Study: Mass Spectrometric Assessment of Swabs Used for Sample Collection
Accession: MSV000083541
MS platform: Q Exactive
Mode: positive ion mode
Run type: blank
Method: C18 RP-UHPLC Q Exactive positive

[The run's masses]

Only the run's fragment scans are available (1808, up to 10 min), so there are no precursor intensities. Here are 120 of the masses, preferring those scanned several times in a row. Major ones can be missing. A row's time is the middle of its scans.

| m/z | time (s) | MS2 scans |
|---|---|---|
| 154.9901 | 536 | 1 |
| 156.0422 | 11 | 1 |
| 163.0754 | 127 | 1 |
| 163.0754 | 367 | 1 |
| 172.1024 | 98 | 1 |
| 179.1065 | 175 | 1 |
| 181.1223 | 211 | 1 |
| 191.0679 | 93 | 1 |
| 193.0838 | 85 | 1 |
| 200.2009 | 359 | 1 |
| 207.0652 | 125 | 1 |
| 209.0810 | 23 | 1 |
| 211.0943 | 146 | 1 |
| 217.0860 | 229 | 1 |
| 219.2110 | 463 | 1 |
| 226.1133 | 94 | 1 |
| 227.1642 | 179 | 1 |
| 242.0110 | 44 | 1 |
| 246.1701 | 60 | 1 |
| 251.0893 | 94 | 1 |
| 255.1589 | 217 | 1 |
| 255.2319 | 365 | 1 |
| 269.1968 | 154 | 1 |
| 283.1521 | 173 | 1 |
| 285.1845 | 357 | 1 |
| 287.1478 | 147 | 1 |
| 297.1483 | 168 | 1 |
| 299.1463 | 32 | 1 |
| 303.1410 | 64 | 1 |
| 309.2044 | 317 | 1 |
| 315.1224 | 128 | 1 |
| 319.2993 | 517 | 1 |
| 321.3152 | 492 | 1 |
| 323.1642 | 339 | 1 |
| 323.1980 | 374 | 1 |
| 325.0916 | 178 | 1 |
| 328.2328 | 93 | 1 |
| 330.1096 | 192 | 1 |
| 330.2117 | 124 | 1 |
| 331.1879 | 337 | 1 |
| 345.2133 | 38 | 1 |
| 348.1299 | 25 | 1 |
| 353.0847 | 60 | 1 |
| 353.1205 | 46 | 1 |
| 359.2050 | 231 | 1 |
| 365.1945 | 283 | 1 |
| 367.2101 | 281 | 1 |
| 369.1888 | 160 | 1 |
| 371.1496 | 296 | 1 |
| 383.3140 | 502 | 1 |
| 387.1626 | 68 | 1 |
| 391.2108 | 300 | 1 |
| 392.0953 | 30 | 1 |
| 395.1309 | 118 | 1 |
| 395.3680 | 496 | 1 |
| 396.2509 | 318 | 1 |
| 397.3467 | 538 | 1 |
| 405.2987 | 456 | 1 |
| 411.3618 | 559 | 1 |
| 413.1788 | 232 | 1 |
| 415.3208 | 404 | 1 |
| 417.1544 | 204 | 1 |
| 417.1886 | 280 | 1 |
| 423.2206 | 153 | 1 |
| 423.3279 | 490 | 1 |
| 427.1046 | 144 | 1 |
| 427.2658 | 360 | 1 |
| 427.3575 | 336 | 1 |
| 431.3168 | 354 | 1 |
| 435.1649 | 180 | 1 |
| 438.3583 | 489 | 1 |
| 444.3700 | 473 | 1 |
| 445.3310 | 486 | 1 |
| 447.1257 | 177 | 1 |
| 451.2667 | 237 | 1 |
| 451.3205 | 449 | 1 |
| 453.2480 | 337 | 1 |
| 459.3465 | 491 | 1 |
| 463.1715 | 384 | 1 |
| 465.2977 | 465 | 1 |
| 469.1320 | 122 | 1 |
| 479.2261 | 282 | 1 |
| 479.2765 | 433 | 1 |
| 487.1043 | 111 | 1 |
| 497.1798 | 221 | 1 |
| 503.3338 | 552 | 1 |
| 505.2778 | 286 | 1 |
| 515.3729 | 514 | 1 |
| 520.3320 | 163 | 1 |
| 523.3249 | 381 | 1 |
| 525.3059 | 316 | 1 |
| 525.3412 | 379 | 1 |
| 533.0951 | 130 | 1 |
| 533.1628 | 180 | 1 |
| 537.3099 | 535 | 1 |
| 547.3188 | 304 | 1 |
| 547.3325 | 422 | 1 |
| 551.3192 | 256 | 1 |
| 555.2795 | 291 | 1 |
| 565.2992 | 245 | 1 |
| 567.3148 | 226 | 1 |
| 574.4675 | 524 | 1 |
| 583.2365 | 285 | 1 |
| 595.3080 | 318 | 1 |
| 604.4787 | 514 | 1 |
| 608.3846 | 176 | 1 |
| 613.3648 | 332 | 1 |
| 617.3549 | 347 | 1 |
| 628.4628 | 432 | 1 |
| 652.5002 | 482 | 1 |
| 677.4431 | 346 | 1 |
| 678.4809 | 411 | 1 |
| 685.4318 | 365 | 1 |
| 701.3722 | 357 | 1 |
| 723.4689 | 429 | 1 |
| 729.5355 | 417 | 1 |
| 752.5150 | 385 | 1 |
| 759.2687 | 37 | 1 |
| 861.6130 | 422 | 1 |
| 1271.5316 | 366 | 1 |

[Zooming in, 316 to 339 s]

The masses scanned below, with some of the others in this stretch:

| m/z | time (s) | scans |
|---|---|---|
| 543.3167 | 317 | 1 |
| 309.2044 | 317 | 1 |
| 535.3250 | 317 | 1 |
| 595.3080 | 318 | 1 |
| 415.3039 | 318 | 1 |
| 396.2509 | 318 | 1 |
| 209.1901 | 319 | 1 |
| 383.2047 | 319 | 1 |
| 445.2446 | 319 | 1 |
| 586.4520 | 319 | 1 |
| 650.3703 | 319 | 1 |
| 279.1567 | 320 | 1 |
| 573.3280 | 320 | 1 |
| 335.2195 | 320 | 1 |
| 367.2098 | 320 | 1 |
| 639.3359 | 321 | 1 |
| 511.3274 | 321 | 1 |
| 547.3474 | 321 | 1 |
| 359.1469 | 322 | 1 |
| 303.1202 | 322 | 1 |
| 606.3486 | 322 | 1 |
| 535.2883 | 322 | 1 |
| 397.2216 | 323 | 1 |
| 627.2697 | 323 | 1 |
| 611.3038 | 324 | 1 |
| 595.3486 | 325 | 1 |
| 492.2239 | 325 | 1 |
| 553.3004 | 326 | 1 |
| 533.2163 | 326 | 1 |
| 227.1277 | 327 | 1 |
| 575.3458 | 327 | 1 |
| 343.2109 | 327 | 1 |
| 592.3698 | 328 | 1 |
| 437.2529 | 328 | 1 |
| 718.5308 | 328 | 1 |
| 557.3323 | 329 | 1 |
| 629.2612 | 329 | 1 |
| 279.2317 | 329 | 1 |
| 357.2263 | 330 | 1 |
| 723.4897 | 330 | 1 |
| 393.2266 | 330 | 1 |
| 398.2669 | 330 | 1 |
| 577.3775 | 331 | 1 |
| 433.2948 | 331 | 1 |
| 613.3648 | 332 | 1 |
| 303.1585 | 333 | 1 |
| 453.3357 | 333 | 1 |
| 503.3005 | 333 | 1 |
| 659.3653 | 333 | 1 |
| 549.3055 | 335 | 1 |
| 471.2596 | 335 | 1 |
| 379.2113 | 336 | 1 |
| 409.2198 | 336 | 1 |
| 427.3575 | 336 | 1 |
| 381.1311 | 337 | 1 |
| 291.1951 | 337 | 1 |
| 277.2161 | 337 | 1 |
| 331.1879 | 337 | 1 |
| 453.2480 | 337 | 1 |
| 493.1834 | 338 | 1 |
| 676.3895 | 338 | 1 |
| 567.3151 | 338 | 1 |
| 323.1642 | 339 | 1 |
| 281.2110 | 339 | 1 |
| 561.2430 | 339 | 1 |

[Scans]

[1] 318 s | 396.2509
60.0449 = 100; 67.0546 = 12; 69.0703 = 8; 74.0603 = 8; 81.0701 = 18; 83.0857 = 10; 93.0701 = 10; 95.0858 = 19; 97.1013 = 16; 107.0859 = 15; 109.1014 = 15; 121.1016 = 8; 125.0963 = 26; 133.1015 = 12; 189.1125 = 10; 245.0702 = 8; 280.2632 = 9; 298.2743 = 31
Precursor loses H3PO4 to 298.2743. By mass alone: 133.1015 C10H13+, 109.1014 C8H13+, 107.0859 C8H11+, 97.1013 C7H13+, 95.0858 C7H11+, 93.0701 C7H9+, 83.0857 C6H11+, 81.0701 C6H9+, 74.0603 C3H8NO+, 69.0703 C5H9+, 67.0546 C5H7+, 60.0449 C2H6NO+. Tentative formulas, best first: C18H39NO6P+, score 0.38.

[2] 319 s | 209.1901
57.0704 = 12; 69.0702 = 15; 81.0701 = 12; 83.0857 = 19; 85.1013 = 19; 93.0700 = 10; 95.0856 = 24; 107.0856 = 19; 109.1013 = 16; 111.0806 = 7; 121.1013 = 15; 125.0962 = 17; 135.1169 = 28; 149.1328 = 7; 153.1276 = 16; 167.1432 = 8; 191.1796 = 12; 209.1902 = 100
The ion is C14H25O+.
Annotated peaks: 209.1902: C14H25O+ (precursor) | 191.1796: C14H23+ (H2O lost) | 167.1432: C11H19O+ (C3H6 lost) | 153.1276: C10H17O+ (C4H8 lost) | 149.1328: C11H17+ (C3H8O lost) | 135.1169: C10H15+ (C4H10O lost) | 111.0806: C7H11O+ (C7H14 lost) | 109.1013: C8H13+ | 107.0856: C8H11+ | 95.0856: C7H11+ | 93.0700: C7H9+ | 85.1013: C6H13+ | 83.0857: C6H11+ | 81.0701: C6H9+ | 69.0702: C5H9+ | 57.0704: C4H9+

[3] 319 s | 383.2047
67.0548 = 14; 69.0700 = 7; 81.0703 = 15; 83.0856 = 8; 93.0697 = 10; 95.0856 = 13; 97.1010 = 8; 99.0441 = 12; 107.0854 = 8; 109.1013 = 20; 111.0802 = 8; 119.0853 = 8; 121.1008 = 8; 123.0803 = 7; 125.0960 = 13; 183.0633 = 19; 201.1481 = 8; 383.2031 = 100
By mass alone: 123.0803 C8H11O+, 119.0853 C9H11+, 111.0802 C7H11O+, 109.1013 C8H13+, 107.0854 C8H11+, 99.0441 C5H7O2+, 97.1010 C7H13+, 95.0856 C7H11+, 93.0697 C7H9+, 83.0856 C6H11+, 81.0703 C6H9+, 69.0700 C5H9+, 67.0548 C5H7+.

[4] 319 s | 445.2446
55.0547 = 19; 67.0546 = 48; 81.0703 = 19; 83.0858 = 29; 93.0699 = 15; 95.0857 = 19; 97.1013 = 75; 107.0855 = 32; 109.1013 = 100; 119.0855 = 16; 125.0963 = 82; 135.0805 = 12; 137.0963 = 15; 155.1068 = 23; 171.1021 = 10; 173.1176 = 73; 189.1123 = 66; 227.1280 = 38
C22H37O9+; most likely C22H36O9 as [M+H]+. No structure assigned.
Annotated peaks: 227.1280: C12H19O4+ | 189.1123: C9H17O4+ | 173.1176: C9H17O3+ | 171.1021: C9H15O3+ | 155.1068: C9H15O2+ | 137.0963: C9H13O+ | 135.0805: C9H11O+ | 119.0855: C9H11+ | 109.1013: C8H13+ | 107.0855: C8H11+ | 97.1013: C7H13+ | 95.0857: C7H11+ | 93.0699: C7H9+ | 83.0858: C6H11+ | 81.0703: C6H9+ | 67.0546: C5H7+ | 55.0547: C4H7+

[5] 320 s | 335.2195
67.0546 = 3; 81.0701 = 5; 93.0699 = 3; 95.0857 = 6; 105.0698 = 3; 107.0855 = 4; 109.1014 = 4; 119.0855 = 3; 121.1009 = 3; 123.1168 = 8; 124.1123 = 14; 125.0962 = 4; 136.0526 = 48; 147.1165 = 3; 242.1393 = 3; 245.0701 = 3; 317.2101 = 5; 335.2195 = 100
The ion is C18H32NaO4+. Another ion of the same compound would help confirm this.
Annotated peaks: 335.2195: C18H32NaO4+ (precursor) | 317.2101: C18H30NaO3+ (H2O lost) | 147.1165: C11H15+ | 136.0526: C8H8O2+• | 123.1168: C9H15+ | 119.0855: C9H11+ | 109.1014: C8H13+ | 107.0855: C8H11+ | 105.0698: C8H9+ | 95.0857: C7H11+ | 93.0699: C7H9+ | 81.0701: C6H9+ | 67.0546: C5H7+

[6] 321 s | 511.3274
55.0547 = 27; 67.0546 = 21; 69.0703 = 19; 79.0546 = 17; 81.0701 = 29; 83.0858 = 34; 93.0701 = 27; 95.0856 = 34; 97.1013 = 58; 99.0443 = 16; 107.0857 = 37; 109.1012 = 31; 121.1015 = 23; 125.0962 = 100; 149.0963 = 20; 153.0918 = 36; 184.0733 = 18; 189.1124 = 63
The ion is C28H47O8+.
Annotated peaks: 189.1124: C9H17O4+ | 153.0918: C9H13O2+ | 149.0963: C10H13O+ | 109.1012: C8H13+ | 107.0857: C8H11+ | 99.0443: C5H7O2+ | 97.1013: C7H13+ | 95.0856: C7H11+ | 93.0701: C7H9+ | 83.0858: C6H11+ | 81.0701: C6H9+ | 79.0546: C6H7+ | 69.0703: C5H9+ | 67.0546: C5H7+ | 55.0547: C4H7+

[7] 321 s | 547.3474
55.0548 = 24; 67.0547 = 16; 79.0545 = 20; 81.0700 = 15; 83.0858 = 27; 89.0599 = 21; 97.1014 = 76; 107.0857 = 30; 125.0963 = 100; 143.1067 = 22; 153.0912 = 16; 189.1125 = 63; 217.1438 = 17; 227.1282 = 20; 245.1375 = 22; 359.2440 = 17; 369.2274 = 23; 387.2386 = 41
C28H51O10+; most likely C28H50O10 as [M+H]+. No structure assigned.
Annotated peaks: 387.2386: C20H35O7+ | 369.2274: C20H33O6+ | 359.2440: C19H35O6+ | 227.1282: C12H19O4+ | 217.1438: C11H21O4+ | 189.1125: C9H17O4+ | 153.0912: C9H13O2+ | 143.1067: C8H15O2+ | 107.0857: C8H11+ | 97.1014: C7H13+ | 89.0599: C4H9O2+ | 83.0858: C6H11+ | 81.0700: C6H9+ | 79.0545: C6H7+ | 67.0547: C5H7+ | 55.0548: C4H7+

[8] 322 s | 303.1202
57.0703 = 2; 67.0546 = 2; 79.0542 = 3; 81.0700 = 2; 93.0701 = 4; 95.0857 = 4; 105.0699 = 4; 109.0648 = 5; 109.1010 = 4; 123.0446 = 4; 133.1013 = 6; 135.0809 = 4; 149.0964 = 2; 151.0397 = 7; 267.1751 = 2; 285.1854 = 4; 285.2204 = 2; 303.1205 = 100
C15H20NaO5+; most likely C15H20O5 as [M+Na]+. No structure assigned.
Annotated peaks: 303.1205: C15H20NaO5+ (precursor) | 151.0397: C8H7O3+ | 149.0964: C10H13O+ | 135.0809: C9H11O+ | 133.1013: C10H13+ | 123.0446: C7H7O2+ | 109.1010: C8H13+ | 109.0648: C7H9O+ | 105.0699: C8H9+ | 95.0857: C7H11+ | 93.0701: C7H9+ | 81.0700: C6H9+ | 79.0542: C6H7+ | 67.0546: C5H7+ | 57.0703: C4H9+

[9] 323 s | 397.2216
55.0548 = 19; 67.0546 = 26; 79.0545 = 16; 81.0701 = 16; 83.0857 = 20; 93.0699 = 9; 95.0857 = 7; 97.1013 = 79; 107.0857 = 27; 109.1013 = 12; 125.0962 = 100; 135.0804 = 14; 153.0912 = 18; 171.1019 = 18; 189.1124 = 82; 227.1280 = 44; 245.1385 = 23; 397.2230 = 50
Tentative composition C21H33O7+. Another ion of the same compound would help confirm this.
Annotated peaks: 397.2230: C21H33O7+ (precursor) | 245.1385: C12H21O5+ | 227.1280: C12H19O4+ | 189.1124: C9H17O4+ | 171.1019: C9H15O3+ | 153.0912: C9H13O2+ | 135.0804: C9H11O+ | 109.1013: C8H13+ | 107.0857: C8H11+ | 97.1013: C7H13+ | 95.0857: C7H11+ | 93.0699: C7H9+ | 83.0857: C6H11+ | 81.0701: C6H9+ | 79.0545: C6H7+ | 67.0546: C5H7+ | 55.0548: C4H7+

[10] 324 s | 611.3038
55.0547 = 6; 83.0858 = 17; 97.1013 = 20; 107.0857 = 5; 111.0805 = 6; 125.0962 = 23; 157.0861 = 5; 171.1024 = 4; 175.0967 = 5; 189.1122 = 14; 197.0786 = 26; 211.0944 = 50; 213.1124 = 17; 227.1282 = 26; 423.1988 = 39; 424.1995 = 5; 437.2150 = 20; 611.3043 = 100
Tentative composition C29H48NaO12+.
Annotated peaks: 611.3043: C29H48NaO12+ (precursor) | 437.2150: C21H34NaO8+ | 423.1988: C20H32NaO8+ | 227.1282: C12H19O4+ | 213.1124: C11H17O4+ | 211.0944: C9H16NaO4+ | 197.0786: C8H14NaO4+ | 189.1122: C9H17O4+ | 175.0967: C8H15O4+ | 171.1024: C9H15O3+ | 157.0861: C8H13O3+ | 111.0805: C7H11O+ | 107.0857: C8H11+ | 97.1013: C7H13+ | 83.0858: C6H11+ | 55.0547: C4H7+

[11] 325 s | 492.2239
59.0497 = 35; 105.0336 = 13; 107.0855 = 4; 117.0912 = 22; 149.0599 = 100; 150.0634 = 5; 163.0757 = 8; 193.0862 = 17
C25H34NO9+; most likely C25H30O9 as [M+NH4]+. No structure assigned.
Annotated peaks: 193.0862: C11H13O3+ | 163.0757: C10H11O2+ | 149.0599: C9H9O2+ | 117.0912: C6H13O2+ | 107.0855: C8H11+ | 105.0336: C7H5O+ | 59.0497: C3H7O+

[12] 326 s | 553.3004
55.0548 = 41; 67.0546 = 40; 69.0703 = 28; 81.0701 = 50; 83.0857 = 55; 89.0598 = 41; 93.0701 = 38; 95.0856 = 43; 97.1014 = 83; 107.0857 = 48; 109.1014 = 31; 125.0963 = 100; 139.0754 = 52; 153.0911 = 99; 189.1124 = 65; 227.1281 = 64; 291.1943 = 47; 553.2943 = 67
Tentative formulas, best first: C29H45O10+, score 0.86. Under C29H45O10+: fragments: 227.1281 C12H19O4+, 189.1124 C9H17O4+, 153.0911 C9H13O2+, 139.0754 C8H11O2+, 109.1014 C8H13+, 107.0857 C8H11+, 97.1014 C7H13+, 95.0856 C7H11+, 93.0701 C7H9+, 89.0598 C4H9O2+, 83.0857 C6H11+, 81.0701 C6H9+, 69.0703 C5H9+, 67.0546 C5H7+, 55.0548 C4H7+.

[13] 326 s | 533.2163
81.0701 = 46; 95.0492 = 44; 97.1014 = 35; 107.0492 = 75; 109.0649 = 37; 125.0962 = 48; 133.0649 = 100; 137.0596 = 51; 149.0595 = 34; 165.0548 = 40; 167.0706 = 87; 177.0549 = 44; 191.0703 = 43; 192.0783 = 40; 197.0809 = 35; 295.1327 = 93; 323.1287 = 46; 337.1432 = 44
Tentative formulas, best first: C31H33O8+, score 0.75; C23H37N2O10S+, score 0.17. Under C31H33O8+: assigned product ions: 337.1432 C21H21O4+, 323.1287 C20H19O4+, 295.1327 C19H19O3+, 197.0809 C10H13O4+, 191.0703 C11H11O3+, 177.0549 C10H9O3+, 167.0706 C9H11O3+, 165.0548 C9H9O3+, 149.0595 C9H9O2+, 137.0596 C8H9O2+, 133.0649 C9H9O+, 109.0649 C7H9O+, 107.0492 C7H7O+, 97.1014 C7H13+, 95.0492 C6H7O+, 81.0701 C6H9+.

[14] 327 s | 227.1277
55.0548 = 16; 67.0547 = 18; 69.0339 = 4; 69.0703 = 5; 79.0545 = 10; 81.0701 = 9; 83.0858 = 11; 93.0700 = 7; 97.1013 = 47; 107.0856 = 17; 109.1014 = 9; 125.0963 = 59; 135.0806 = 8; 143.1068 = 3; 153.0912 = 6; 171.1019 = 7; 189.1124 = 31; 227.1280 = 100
The ion is C12H19O4+.
Annotated peaks: 227.1280: C12H19O4+ (precursor) | 189.1124: C9H17O4+ (C3H2 lost) | 171.1019: C9H15O3+ (C3H4O lost) | 153.0912: C9H13O2+ (C3H6O2 lost) | 143.1068: C8H15O2+ (C4H4O2 lost) | 135.0806: C9H11O+ (C3H8O3 lost) | 109.1014: C8H13+ | 107.0856: C8H11+ | 97.1013: C7H13+ | 93.0700: C7H9+ | 83.0858: C6H11+ | 81.0701: C6H9+ | 79.0545: C6H7+ | 69.0703: C5H9+ | 69.0339: C4H5O+ | 67.0547: C5H7+ | 55.0548: C4H7+

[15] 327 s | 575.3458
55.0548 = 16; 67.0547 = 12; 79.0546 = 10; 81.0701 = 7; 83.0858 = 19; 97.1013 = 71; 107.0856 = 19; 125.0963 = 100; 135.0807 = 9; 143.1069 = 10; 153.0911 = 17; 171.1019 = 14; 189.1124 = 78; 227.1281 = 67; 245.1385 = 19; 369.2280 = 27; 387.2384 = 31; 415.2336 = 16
Tentative composition C29H51O11+.
Annotated peaks: 415.2336: C21H35O8+ | 387.2384: C20H35O7+ | 369.2280: C20H33O6+ | 245.1385: C12H21O5+ | 227.1281: C12H19O4+ | 189.1124: C9H17O4+ | 171.1019: C9H15O3+ | 153.0911: C9H13O2+ | 143.1069: C8H15O2+ | 135.0807: C9H11O+ | 107.0856: C8H11+ | 97.1013: C7H13+ | 83.0858: C6H11+ | 81.0701: C6H9+ | 79.0546: C6H7+ | 67.0547: C5H7+ | 55.0548: C4H7+

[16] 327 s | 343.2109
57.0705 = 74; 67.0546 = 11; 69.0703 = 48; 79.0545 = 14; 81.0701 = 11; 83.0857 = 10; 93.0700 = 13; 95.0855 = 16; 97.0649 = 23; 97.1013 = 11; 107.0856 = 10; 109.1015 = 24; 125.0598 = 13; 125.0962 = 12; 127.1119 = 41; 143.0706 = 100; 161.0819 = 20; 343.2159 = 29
The ion is C18H31O6+.
Annotated peaks: 161.0819: C7H13O4+ | 143.0706: C7H11O3+ | 127.1119: C8H15O+ | 125.0598: C7H9O2+ | 109.1015: C8H13+ | 107.0856: C8H11+ | 97.1013: C7H13+ | 97.0649: C6H9O+ | 95.0855: C7H11+ | 93.0700: C7H9+ | 83.0857: C6H11+ | 81.0701: C6H9+ | 79.0545: C6H7+ | 69.0703: C5H9+ | 67.0546: C5H7+ | 57.0705: C4H9+

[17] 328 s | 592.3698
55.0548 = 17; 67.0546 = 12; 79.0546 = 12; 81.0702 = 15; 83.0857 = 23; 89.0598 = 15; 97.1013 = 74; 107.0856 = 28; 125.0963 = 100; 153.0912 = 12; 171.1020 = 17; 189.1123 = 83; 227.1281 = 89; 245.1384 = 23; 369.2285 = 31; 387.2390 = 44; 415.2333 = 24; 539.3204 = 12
C29H54NO11+; most likely C29H50O11 as [M+NH4]+. No structure assigned.
Annotated peaks: 539.3204: C29H47O9+ (2 H2O + NH3 lost) | 415.2333: C21H35O8+ | 387.2390: C20H35O7+ | 369.2285: C20H33O6+ | 245.1384: C12H21O5+ | 227.1281: C12H19O4+ | 189.1123: C9H17O4+ | 171.1020: C9H15O3+ | 153.0912: C9H13O2+ | 107.0856: C8H11+ | 97.1013: C7H13+ | 89.0598: C4H9O2+ | 83.0857: C6H11+ | 81.0702: C6H9+ | 79.0546: C6H7+ | 67.0546: C5H7+ | 55.0548: C4H7+

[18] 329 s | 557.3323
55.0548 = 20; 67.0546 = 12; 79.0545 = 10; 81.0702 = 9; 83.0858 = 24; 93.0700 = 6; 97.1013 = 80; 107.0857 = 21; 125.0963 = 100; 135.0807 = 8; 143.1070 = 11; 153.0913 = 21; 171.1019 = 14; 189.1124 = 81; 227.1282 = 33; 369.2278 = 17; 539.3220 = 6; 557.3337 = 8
Elutes with scan 17, and the two masses fit one molecule, C29H50O11, as [M+NH4]+ there and [M+H-H2O]+ here. That would make the ion C29H49O10+.
Annotated peaks: 557.3337: C29H49O10+ (precursor) | 539.3220: C29H47O9+ (H2O lost) | 369.2278: C20H33O6+ | 227.1282: C12H19O4+ | 189.1124: C9H17O4+ | 171.1019: C9H15O3+ | 153.0913: C9H13O2+ | 143.1070: C8H15O2+ | 135.0807: C9H11O+ | 107.0857: C8H11+ | 97.1013: C7H13+ | 93.0700: C7H9+ | 83.0858: C6H11+ | 81.0702: C6H9+ | 79.0545: C6H7+ | 67.0546: C5H7+ | 55.0548: C4H7+

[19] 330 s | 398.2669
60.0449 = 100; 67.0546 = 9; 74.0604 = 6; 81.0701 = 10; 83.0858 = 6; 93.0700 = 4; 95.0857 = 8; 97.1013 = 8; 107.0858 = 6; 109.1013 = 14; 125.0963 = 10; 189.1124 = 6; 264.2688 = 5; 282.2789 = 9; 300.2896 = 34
A weak lead: SPBP 18:0;O3, C18H40NO6P, [M+H]+.
Annotated peaks: 300.2896: C18H38NO2+ (H3PO4 lost) | 109.1013: C8H13+ | 107.0858: C8H11+ | 97.1013: C7H13+ | 95.0857: C7H11+ | 93.0700: C7H9+ | 83.0858: C6H11+ | 81.0701: C6H9+ | 74.0604: C3H8NO+ | 67.0546: C5H7+ | 60.0449: C2H6NO+

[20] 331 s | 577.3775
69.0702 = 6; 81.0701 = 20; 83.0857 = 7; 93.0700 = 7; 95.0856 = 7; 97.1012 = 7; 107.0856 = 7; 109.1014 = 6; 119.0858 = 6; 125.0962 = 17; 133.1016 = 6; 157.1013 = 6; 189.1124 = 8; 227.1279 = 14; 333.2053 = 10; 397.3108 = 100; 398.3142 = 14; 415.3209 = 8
By mass alone: 157.1013 C12H13+, 133.1016 C10H13+, 119.0858 C9H11+, 109.1014 C8H13+, 107.0856 C8H11+, 97.1012 C7H13+, 95.0856 C7H11+, 93.0700 C7H9+, 83.0857 C6H11+, 81.0701 C6H9+, 69.0702 C5H9+.

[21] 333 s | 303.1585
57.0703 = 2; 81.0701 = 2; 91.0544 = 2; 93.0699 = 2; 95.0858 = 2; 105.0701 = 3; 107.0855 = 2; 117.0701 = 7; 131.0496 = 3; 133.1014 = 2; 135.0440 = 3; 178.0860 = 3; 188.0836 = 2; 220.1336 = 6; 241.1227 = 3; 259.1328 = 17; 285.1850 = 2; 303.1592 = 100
By mass alone: 133.1014 C10H13+, 117.0701 C9H9+, 107.0855 C8H11+, 105.0701 C8H9+, 95.0858 C7H11+, 93.0699 C7H9+, 91.0544 C7H7+, 81.0701 C6H9+, 57.0703 C4H9+.

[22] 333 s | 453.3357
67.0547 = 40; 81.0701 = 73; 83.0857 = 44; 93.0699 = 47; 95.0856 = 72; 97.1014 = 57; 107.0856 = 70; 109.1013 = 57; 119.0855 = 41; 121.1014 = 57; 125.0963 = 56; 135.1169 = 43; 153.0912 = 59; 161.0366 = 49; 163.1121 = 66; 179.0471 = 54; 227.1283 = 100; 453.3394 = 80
The ion is C30H45O3+.
Annotated peaks: 453.3394: C30H45O3+ (precursor) | 163.1121: C11H15O+ | 153.0912: C9H13O2+ | 135.1169: C10H15+ | 119.0855: C9H11+ | 109.1013: C8H13+ | 107.0856: C8H11+ | 97.1014: C7H13+ | 95.0856: C7H11+ | 93.0699: C7H9+ | 83.0857: C6H11+ | 81.0701: C6H9+ | 67.0547: C5H7+

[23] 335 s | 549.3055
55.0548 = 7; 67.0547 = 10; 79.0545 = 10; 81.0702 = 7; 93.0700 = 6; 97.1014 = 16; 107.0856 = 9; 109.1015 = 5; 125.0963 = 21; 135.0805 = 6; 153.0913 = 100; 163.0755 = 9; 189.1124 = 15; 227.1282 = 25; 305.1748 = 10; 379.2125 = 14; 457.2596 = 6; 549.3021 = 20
Precursor ion composition C30H45O9+; no structure assigned.
Annotated peaks: 549.3021: C30H45O9+ (precursor) | 457.2596: C27H37O6+ (C3H8O3 lost) | 379.2125: C21H31O6+ | 305.1748: C18H25O4+ | 227.1282: C12H19O4+ | 189.1124: C9H17O4+ | 163.0755: C10H11O2+ | 153.0913: C9H13O2+ | 135.0805: C9H11O+ | 109.1015: C8H13+ | 107.0856: C8H11+ | 97.1014: C7H13+ | 93.0700: C7H9+ | 81.0702: C6H9+ | 79.0545: C6H7+ | 67.0547: C5H7+ | 55.0548: C4H7+

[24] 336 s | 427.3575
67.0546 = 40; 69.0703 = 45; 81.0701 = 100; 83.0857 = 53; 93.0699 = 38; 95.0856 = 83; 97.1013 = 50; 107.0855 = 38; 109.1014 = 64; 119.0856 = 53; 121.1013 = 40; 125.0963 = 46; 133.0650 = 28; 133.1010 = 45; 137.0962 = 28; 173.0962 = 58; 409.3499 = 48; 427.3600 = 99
The ion is best explained as C29H47O2+.
Annotated peaks: 427.3600: C29H47O2+ (precursor) | 173.0962: C12H13O+ | 137.0962: C9H13O+ | 133.1010: C10H13+ | 133.0650: C9H9O+ | 119.0856: C9H11+ | 109.1014: C8H13+ | 107.0855: C8H11+ | 97.1013: C7H13+ | 95.0856: C7H11+ | 93.0699: C7H9+ | 83.0857: C6H11+ | 81.0701: C6H9+ | 69.0703: C5H9+ | 67.0546: C5H7+

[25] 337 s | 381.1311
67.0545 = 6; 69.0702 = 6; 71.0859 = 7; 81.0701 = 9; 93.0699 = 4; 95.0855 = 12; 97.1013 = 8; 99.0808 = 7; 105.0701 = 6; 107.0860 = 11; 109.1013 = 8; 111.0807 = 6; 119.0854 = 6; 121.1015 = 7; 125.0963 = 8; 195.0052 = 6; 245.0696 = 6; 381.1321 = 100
C20H22NaO6+; most likely C20H22O6 as [M+Na]+. No structure assigned.
Chance of each structure for C20H22O6 [M+Na]+: pinoresinol, COc1cc(C2OCC3C(c4ccc(O)c(OC)c4)OCC23)ccc1O: 0.22 | something else: 0.78
Annotated peaks: 381.1321: C20H22NaO6+ (precursor) | 119.0854: C9H11+ | 111.0807: C7H11O+ | 109.1013: C8H13+ | 107.0860: C8H11+ | 105.0701: C8H9+ | 99.0808: C6H11O+ | 97.1013: C7H13+ | 95.0855: C7H11+ | 93.0699: C7H9+ | 81.0701: C6H9+ | 71.0859: C5H11+ | 69.0702: C5H9+ | 67.0545: C5H7+

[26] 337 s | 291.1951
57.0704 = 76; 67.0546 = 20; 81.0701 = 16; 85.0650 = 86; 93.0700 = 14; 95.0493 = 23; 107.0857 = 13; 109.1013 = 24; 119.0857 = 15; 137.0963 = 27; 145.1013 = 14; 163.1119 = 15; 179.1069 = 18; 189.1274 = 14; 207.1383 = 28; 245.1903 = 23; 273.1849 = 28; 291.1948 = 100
The ion is C18H27O3+.
Annotated peaks: 291.1948: C18H27O3+ (precursor) | 273.1849: C18H25O2+ (H2O lost) | 245.1903: C17H25O+ (CH2O2 lost) | 207.1383: C13H19O2+ (C5H8O lost) | 189.1274: C13H17O+ | 179.1069: C11H15O2+ | 163.1119: C11H15O+ | 145.1013: C11H13+ | 137.0963: C9H13O+ | 119.0857: C9H11+ | 109.1013: C8H13+ | 107.0857: C8H11+ | 95.0493: C6H7O+ | 93.0700: C7H9+ | 85.0650: C5H9O+ | 81.0701: C6H9+ | 67.0546: C5H7+ | 57.0704: C4H9+

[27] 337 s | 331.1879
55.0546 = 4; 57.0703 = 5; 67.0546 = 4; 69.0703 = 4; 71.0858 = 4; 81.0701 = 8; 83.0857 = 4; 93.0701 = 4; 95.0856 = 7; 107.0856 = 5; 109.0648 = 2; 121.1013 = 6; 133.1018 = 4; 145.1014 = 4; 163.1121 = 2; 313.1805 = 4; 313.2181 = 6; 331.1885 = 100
C18H28NaO4+; most likely C18H28O4 as [M+Na]+. No structure assigned.
Annotated peaks: 331.1885: C18H28NaO4+ (precursor) | 163.1121: C11H15O+ | 145.1014: C11H13+ | 133.1018: C10H13+ | 109.0648: C7H9O+ | 107.0856: C8H11+ | 95.0856: C7H11+ | 93.0701: C7H9+ | 83.0857: C6H11+ | 81.0701: C6H9+ | 71.0858: C5H11+ | 69.0703: C5H9+ | 67.0546: C5H7+ | 57.0703: C4H9+ | 55.0546: C4H7+

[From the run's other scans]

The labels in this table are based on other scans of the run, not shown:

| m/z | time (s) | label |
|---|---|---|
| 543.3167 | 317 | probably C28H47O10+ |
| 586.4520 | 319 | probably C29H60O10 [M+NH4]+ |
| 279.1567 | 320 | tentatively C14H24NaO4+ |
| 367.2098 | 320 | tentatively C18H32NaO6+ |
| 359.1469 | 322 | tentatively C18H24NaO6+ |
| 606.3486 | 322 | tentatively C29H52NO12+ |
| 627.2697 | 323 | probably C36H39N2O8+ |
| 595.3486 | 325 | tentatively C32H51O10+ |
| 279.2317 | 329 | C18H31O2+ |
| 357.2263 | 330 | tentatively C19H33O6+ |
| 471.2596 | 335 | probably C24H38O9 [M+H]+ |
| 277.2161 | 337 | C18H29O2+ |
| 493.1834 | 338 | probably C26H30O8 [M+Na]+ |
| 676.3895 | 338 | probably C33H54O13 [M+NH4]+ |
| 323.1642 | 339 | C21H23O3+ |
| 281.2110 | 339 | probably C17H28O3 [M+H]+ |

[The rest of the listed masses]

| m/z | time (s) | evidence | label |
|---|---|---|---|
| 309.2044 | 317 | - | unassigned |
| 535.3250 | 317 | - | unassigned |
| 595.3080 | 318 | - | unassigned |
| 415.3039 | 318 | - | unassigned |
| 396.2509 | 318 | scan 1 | unassigned |
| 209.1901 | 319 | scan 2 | C14H25O+ |
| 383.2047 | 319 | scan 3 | unassigned |
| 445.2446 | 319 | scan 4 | probably C22H36O9 [M+H]+ |
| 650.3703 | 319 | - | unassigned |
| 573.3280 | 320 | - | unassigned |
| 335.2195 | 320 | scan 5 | probably C18H32NaO4+ |
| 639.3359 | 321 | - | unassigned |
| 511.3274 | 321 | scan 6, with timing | probably [M+H-2H2O]+ of the molecule that gives 547.3474 (C28H50O10) |
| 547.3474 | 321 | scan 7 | probably C28H50O10 [M+H]+ |
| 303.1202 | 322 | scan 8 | probably C15H20O5 [M+Na]+ |
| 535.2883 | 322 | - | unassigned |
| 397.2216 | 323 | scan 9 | tentatively C21H33O7+ |
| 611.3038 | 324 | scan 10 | tentatively C29H48NaO12+ |
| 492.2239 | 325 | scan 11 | probably C25H30O9 [M+NH4]+ |
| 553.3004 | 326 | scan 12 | unassigned |
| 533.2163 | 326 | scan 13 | unassigned |
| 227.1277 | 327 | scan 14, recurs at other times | C12H19O4+ (perhaps background, or a peak's tail) |
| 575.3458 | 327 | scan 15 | tentatively C29H51O11+ |
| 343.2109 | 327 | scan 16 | C18H31O6+ |
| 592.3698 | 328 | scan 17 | probably C29H50O11 [M+NH4]+ |
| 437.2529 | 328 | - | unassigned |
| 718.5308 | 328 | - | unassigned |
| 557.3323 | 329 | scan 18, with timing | probably [M+H-H2O]+ of the molecule that gives 592.3698 (C29H50O11) |
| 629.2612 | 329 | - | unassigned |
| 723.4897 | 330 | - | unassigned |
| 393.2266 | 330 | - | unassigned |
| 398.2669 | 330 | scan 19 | tentatively SPBP 18:0;O3, C18H40NO6P [M+H]+ |
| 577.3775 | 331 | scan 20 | unassigned |
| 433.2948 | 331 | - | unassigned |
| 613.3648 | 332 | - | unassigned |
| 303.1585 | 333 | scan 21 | unassigned |
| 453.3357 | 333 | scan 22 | C30H45O3+ |
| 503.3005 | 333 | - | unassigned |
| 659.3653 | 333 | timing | probably [M+H]+ of the molecule that gives 676.3895 (C33H54O13) |
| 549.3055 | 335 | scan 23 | C30H45O9+ |
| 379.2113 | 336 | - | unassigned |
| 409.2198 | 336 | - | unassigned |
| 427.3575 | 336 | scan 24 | C29H47O2+ |
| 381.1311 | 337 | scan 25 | probably C20H22O6 [M+Na]+ |
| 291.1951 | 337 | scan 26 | C18H27O3+ |
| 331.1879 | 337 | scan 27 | probably C18H28O4 [M+Na]+ |
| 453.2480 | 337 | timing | probably [M+H-H2O]+ of the molecule that gives 471.2596 (C24H38O9) |
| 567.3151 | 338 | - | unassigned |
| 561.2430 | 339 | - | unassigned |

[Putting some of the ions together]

- At 321 s, 2 masses probably come from one molecule, C28H50O10: 547.3474 [M+H]+ and 511.3274 [M+H-2H2O]+.
- At 328 s, 2 masses probably come from one molecule, C29H50O11: 592.3698 [M+NH4]+ and 557.3323 [M+H-H2O]+.
- At 335 s, 2 masses probably come from one molecule, C24H38O9: 471.2596 [M+H]+ and 453.2480 [M+H-H2O]+.
- At 338 s, 2 masses probably come from one molecule, C33H54O13: 676.3895 [M+NH4]+ and 659.3653 [M+H]+.